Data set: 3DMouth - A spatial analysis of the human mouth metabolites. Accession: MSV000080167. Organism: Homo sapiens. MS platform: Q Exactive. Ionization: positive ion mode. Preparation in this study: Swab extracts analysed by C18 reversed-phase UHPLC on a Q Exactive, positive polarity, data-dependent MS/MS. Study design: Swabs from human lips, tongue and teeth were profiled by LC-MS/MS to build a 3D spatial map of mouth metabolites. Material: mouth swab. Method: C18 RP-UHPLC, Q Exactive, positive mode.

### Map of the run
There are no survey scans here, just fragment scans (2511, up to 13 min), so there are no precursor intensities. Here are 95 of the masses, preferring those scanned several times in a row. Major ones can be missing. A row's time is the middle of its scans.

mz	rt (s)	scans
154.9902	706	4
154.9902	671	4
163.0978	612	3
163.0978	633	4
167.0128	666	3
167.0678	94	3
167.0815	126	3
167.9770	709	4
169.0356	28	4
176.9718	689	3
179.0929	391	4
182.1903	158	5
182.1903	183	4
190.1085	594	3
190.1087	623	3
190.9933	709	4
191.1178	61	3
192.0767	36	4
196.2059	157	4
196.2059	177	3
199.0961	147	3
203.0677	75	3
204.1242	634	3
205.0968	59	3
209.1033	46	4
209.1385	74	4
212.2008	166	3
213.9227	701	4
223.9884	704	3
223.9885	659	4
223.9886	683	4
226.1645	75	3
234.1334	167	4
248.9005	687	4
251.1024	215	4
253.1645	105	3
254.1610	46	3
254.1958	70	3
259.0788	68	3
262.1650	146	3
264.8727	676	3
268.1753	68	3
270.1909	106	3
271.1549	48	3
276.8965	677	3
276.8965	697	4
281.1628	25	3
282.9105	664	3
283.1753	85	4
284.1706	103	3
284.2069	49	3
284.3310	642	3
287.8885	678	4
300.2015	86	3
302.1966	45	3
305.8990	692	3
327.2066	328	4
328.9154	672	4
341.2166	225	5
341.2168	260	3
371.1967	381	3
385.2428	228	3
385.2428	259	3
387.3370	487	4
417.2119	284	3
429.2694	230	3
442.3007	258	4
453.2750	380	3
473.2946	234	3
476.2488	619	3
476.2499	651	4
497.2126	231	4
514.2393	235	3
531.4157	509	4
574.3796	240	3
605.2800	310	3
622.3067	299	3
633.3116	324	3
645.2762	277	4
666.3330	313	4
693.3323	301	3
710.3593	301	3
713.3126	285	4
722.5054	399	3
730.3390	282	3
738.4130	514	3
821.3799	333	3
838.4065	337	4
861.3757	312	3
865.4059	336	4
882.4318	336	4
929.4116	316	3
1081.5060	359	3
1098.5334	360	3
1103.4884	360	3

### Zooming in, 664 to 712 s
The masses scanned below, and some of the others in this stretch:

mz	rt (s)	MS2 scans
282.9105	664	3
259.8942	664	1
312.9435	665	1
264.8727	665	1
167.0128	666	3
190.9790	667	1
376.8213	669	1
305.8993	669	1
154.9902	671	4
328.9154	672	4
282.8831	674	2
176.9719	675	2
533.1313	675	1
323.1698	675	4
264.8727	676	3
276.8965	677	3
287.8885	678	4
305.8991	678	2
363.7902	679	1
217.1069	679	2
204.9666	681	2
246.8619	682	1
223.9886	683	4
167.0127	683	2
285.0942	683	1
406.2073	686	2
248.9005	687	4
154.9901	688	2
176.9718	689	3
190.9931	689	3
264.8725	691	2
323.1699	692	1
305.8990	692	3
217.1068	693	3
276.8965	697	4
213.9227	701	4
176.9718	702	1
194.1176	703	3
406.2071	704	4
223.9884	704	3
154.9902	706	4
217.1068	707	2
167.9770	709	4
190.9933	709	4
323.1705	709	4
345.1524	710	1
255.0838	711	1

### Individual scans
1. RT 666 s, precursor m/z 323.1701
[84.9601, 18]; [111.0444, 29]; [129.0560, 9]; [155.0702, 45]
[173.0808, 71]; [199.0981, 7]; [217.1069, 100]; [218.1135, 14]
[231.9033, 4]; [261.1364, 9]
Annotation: Ion formula C14H27O8+; adduct and structure open. Likely class: Fatty Acyls.
Assigned peaks: 111.0444 = C6H7O2+ | 129.0560 = C6H9O3+ | 173.0808 = C8H13O4+ | 217.1069 = C10H17O5+

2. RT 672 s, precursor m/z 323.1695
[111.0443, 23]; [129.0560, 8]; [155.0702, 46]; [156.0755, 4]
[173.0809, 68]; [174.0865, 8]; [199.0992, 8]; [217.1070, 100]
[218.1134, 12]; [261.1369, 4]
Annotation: Ion formula C14H27O8+; adduct and structure open. Likely class: Fatty Acyls.
Assigned peaks: 111.0443 = C6H7O2+ | 129.0560 = C6H9O3+ | 173.0809 = C8H13O4+ | 217.1070 = C10H17O5+

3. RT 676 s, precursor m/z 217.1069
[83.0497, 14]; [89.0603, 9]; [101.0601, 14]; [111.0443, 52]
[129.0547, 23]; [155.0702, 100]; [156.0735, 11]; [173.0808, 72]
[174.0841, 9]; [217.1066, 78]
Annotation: Ion formula C10H17O5+; adduct and structure open.
Assigned peaks: 83.0497 = C5H7O+ | 89.0603 = C4H9O2+ | 101.0601 = C5H9O2+ | 111.0443 = C6H7O2+ | 129.0547 = C6H9O3+ loss of C4H8O2 | 173.0808 = C8H13O4+ loss of C2H4O | 217.1066 = C10H17O5+ (precursor)

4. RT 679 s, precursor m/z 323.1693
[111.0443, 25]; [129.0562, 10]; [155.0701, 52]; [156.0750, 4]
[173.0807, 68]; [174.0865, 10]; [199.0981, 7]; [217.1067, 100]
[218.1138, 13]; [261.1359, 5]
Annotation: Ion formula C14H27O8+; adduct and structure open. Likely class: Fatty Acyls.
Assigned peaks: 111.0443 = C6H7O2+ | 129.0562 = C6H9O3+ | 173.0807 = C8H13O4+ | 217.1067 = C10H17O5+ | 261.1359 = C12H21O6+ loss of C2H6O2

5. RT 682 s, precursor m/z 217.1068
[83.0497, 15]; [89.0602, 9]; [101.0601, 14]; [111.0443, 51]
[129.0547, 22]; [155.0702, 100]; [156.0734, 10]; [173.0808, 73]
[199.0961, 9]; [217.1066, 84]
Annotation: Ion formula C10H17O5+; adduct and structure open.
Assigned peaks: 83.0497 = C5H7O+ | 89.0602 = C4H9O2+ | 101.0601 = C5H9O2+ | 111.0443 = C6H7O2+ | 129.0547 = C6H9O3+ loss of C4H8O2 | 173.0808 = C8H13O4+ loss of C2H4O | 199.0961 = C10H15O4+ loss of H2O | 217.1066 = C10H17O5+ (precursor)

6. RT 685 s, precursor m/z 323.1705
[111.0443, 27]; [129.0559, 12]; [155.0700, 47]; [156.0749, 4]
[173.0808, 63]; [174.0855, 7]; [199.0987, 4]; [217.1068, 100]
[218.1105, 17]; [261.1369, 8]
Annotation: Ion formula C14H27O8+; adduct and structure open. Likely class: Fatty Acyls.
Assigned peaks: 111.0443 = C6H7O2+ | 129.0559 = C6H9O3+ | 173.0808 = C8H13O4+ | 217.1068 = C10H17O5+

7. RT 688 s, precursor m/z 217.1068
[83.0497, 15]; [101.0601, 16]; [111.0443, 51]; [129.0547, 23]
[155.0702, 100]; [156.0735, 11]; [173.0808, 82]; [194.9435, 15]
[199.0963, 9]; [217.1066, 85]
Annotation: Ion formula C10H17O5+; adduct and structure open.
Assigned peaks: 83.0497 = C5H7O+ | 101.0601 = C5H9O2+ | 111.0443 = C6H7O2+ | 129.0547 = C6H9O3+ loss of C4H8O2 | 173.0808 = C8H13O4+ loss of C2H4O | 199.0963 = C10H15O4+ loss of H2O | 217.1066 = C10H17O5+ (precursor)

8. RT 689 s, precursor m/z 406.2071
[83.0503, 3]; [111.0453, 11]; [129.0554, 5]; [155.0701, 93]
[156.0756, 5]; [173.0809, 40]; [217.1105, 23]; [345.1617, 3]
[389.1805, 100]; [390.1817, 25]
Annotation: Ion formula C18H32NO9+; adduct and structure open. Likely class: Carboxylic acids and derivatives.
Assigned peaks: 111.0453 = C6H7O2+ | 129.0554 = C6H9O3+ | 173.0809 = C8H13O4+ | 389.1805 = C18H29O9+ loss of NH3

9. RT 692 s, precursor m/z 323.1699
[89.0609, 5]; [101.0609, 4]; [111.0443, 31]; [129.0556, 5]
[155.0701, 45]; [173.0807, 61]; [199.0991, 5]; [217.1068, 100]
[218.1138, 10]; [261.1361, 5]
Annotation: Ion formula C14H27O8+; adduct and structure open. Likely class: Fatty Acyls.
Assigned peaks: 89.0609 = C4H9O2+ | 101.0609 = C5H9O2+ | 111.0443 = C6H7O2+ | 129.0556 = C6H9O3+ | 173.0807 = C8H13O4+ | 217.1068 = C10H17O5+ | 261.1361 = C12H21O6+ loss of C2H6O2

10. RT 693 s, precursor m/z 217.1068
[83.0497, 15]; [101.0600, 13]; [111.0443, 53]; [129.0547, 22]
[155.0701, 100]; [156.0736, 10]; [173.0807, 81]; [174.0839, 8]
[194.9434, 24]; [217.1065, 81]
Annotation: Ion formula C10H17O5+; adduct and structure open.
Assigned peaks: 83.0497 = C5H7O+ | 101.0600 = C5H9O2+ | 111.0443 = C6H7O2+ | 129.0547 = C6H9O3+ loss of C4H8O2 | 173.0807 = C8H13O4+ loss of C2H4O | 217.1065 = C10H17O5+ (precursor)

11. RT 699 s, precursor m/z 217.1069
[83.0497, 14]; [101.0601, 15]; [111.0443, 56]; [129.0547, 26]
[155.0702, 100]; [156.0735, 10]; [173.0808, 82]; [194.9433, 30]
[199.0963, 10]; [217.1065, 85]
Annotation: Ion formula C10H17O5+; adduct and structure open.
Assigned peaks: 83.0497 = C5H7O+ | 101.0601 = C5H9O2+ | 111.0443 = C6H7O2+ | 129.0547 = C6H9O3+ loss of C4H8O2 | 173.0808 = C8H13O4+ loss of C2H4O | 199.0963 = C10H15O4+ loss of H2O | 217.1065 = C10H17O5+ (precursor)

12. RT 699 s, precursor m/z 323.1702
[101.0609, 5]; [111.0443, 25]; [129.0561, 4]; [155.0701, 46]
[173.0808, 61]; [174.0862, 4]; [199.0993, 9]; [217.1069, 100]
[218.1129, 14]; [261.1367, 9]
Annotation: Ion formula C14H27O8+; adduct and structure open. Likely class: Fatty Acyls.
Assigned peaks: 101.0609 = C5H9O2+ | 111.0443 = C6H7O2+ | 129.0561 = C6H9O3+ | 173.0808 = C8H13O4+ | 217.1069 = C10H17O5+

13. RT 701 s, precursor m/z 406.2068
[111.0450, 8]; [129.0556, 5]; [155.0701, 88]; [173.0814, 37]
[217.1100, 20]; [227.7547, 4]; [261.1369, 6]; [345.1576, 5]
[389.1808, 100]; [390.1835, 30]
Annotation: Ion formula C18H32NO9+; adduct and structure open. Likely class: Carboxylic acids and derivatives.
Assigned peaks: 111.0450 = C6H7O2+ | 129.0556 = C6H9O3+ | 173.0814 = C8H13O4+ | 345.1576 = C16H25O8+ loss of C2H7NO | 389.1808 = C18H29O9+ loss of NH3

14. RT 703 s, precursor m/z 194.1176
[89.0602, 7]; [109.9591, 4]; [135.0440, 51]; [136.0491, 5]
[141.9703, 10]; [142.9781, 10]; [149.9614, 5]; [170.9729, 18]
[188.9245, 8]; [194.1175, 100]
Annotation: Ion formula C11H16NO2+; adduct and structure open.
Assigned peaks: 135.0440 = C8H7O2+ loss of C3H9N | 194.1175 = C11H16NO2+ (precursor)

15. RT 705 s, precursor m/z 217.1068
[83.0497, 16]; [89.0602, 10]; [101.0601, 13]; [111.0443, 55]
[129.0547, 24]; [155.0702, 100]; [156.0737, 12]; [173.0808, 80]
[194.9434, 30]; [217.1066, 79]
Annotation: Ion formula C10H17O5+; adduct and structure open.
Assigned peaks: 83.0497 = C5H7O+ | 89.0602 = C4H9O2+ | 101.0601 = C5H9O2+ | 111.0443 = C6H7O2+ | 129.0547 = C6H9O3+ loss of C4H8O2 | 173.0808 = C8H13O4+ loss of C2H4O | 217.1066 = C10H17O5+ (precursor)

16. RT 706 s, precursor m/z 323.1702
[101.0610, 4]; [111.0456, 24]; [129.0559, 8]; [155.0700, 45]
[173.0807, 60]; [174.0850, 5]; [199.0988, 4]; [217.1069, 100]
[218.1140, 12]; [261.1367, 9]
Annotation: Ion formula C14H27O8+; adduct and structure open. Likely class: Fatty Acyls.
Assigned peaks: 111.0456 = C6H7O2+ | 129.0559 = C6H9O3+ | 173.0807 = C8H13O4+ | 217.1069 = C10H17O5+

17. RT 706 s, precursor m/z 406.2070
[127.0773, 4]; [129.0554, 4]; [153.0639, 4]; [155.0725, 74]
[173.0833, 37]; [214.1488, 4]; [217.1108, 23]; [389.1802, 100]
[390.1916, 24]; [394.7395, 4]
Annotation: Ion formula C18H32NO9+; adduct and structure open. Likely class: Carboxylic acids and derivatives.
Assigned peaks: 129.0554 = C6H9O3+ | 389.1802 = C18H29O9+ loss of NH3

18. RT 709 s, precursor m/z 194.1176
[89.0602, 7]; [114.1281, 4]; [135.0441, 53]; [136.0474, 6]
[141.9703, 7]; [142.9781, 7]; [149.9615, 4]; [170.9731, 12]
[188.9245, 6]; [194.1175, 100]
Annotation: Ion formula C11H16NO2+; adduct and structure open.
Assigned peaks: 135.0441 = C8H7O2+ loss of C3H9N | 194.1175 = C11H16NO2+ (precursor)

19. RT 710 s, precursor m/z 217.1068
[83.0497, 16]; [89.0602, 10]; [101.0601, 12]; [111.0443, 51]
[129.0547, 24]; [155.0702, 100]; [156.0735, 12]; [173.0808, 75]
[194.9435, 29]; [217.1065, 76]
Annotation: Ion formula C10H17O5+; adduct and structure open.
Assigned peaks: 83.0497 = C5H7O+ | 89.0602 = C4H9O2+ | 101.0601 = C5H9O2+ | 111.0443 = C6H7O2+ | 129.0547 = C6H9O3+ loss of C4H8O2 | 173.0808 = C8H13O4+ loss of C2H4O | 217.1065 = C10H17O5+ (precursor)

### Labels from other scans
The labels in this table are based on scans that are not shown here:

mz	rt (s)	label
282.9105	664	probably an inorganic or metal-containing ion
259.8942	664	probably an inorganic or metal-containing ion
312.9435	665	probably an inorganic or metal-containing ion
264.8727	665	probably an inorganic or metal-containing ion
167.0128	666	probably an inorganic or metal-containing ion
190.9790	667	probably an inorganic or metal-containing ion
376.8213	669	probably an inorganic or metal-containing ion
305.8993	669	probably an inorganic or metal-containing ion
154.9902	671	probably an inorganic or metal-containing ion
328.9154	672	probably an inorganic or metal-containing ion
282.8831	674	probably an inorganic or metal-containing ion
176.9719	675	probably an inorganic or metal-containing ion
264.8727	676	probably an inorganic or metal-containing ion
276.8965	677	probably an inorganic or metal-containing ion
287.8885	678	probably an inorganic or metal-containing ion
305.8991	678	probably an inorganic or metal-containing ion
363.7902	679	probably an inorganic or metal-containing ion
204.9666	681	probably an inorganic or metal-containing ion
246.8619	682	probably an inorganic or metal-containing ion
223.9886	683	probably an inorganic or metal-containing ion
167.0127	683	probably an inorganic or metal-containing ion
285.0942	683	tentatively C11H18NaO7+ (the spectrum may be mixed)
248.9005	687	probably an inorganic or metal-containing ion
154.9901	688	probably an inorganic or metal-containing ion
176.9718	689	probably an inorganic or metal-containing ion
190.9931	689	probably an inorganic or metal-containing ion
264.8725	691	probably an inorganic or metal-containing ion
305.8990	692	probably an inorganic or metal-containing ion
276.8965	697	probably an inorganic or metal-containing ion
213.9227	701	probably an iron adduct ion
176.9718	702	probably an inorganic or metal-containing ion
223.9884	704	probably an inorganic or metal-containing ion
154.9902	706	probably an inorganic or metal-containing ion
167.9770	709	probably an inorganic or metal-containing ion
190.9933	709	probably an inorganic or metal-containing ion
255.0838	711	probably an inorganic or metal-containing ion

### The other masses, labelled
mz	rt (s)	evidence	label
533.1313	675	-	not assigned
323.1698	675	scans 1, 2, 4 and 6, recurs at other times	C14H27O8+ (perhaps background, or a peak's tail)
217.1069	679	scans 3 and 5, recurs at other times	C10H17O5+ (perhaps background, or a peak's tail)
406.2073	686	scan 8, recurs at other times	C18H32NO9+ (perhaps background, or a peak's tail)
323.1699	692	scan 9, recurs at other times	C14H27O8+ (perhaps background, or a peak's tail)
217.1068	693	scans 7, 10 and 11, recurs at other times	C10H17O5+ (perhaps background, or a peak's tail)
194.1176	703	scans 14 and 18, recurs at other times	C11H16NO2+ (perhaps background, or a peak's tail)
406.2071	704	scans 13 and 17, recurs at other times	C18H32NO9+ (perhaps background, or a peak's tail)
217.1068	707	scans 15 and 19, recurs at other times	C10H17O5+ (perhaps background, or a peak's tail)
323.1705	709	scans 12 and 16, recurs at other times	C14H27O8+ (perhaps background, or a peak's tail)
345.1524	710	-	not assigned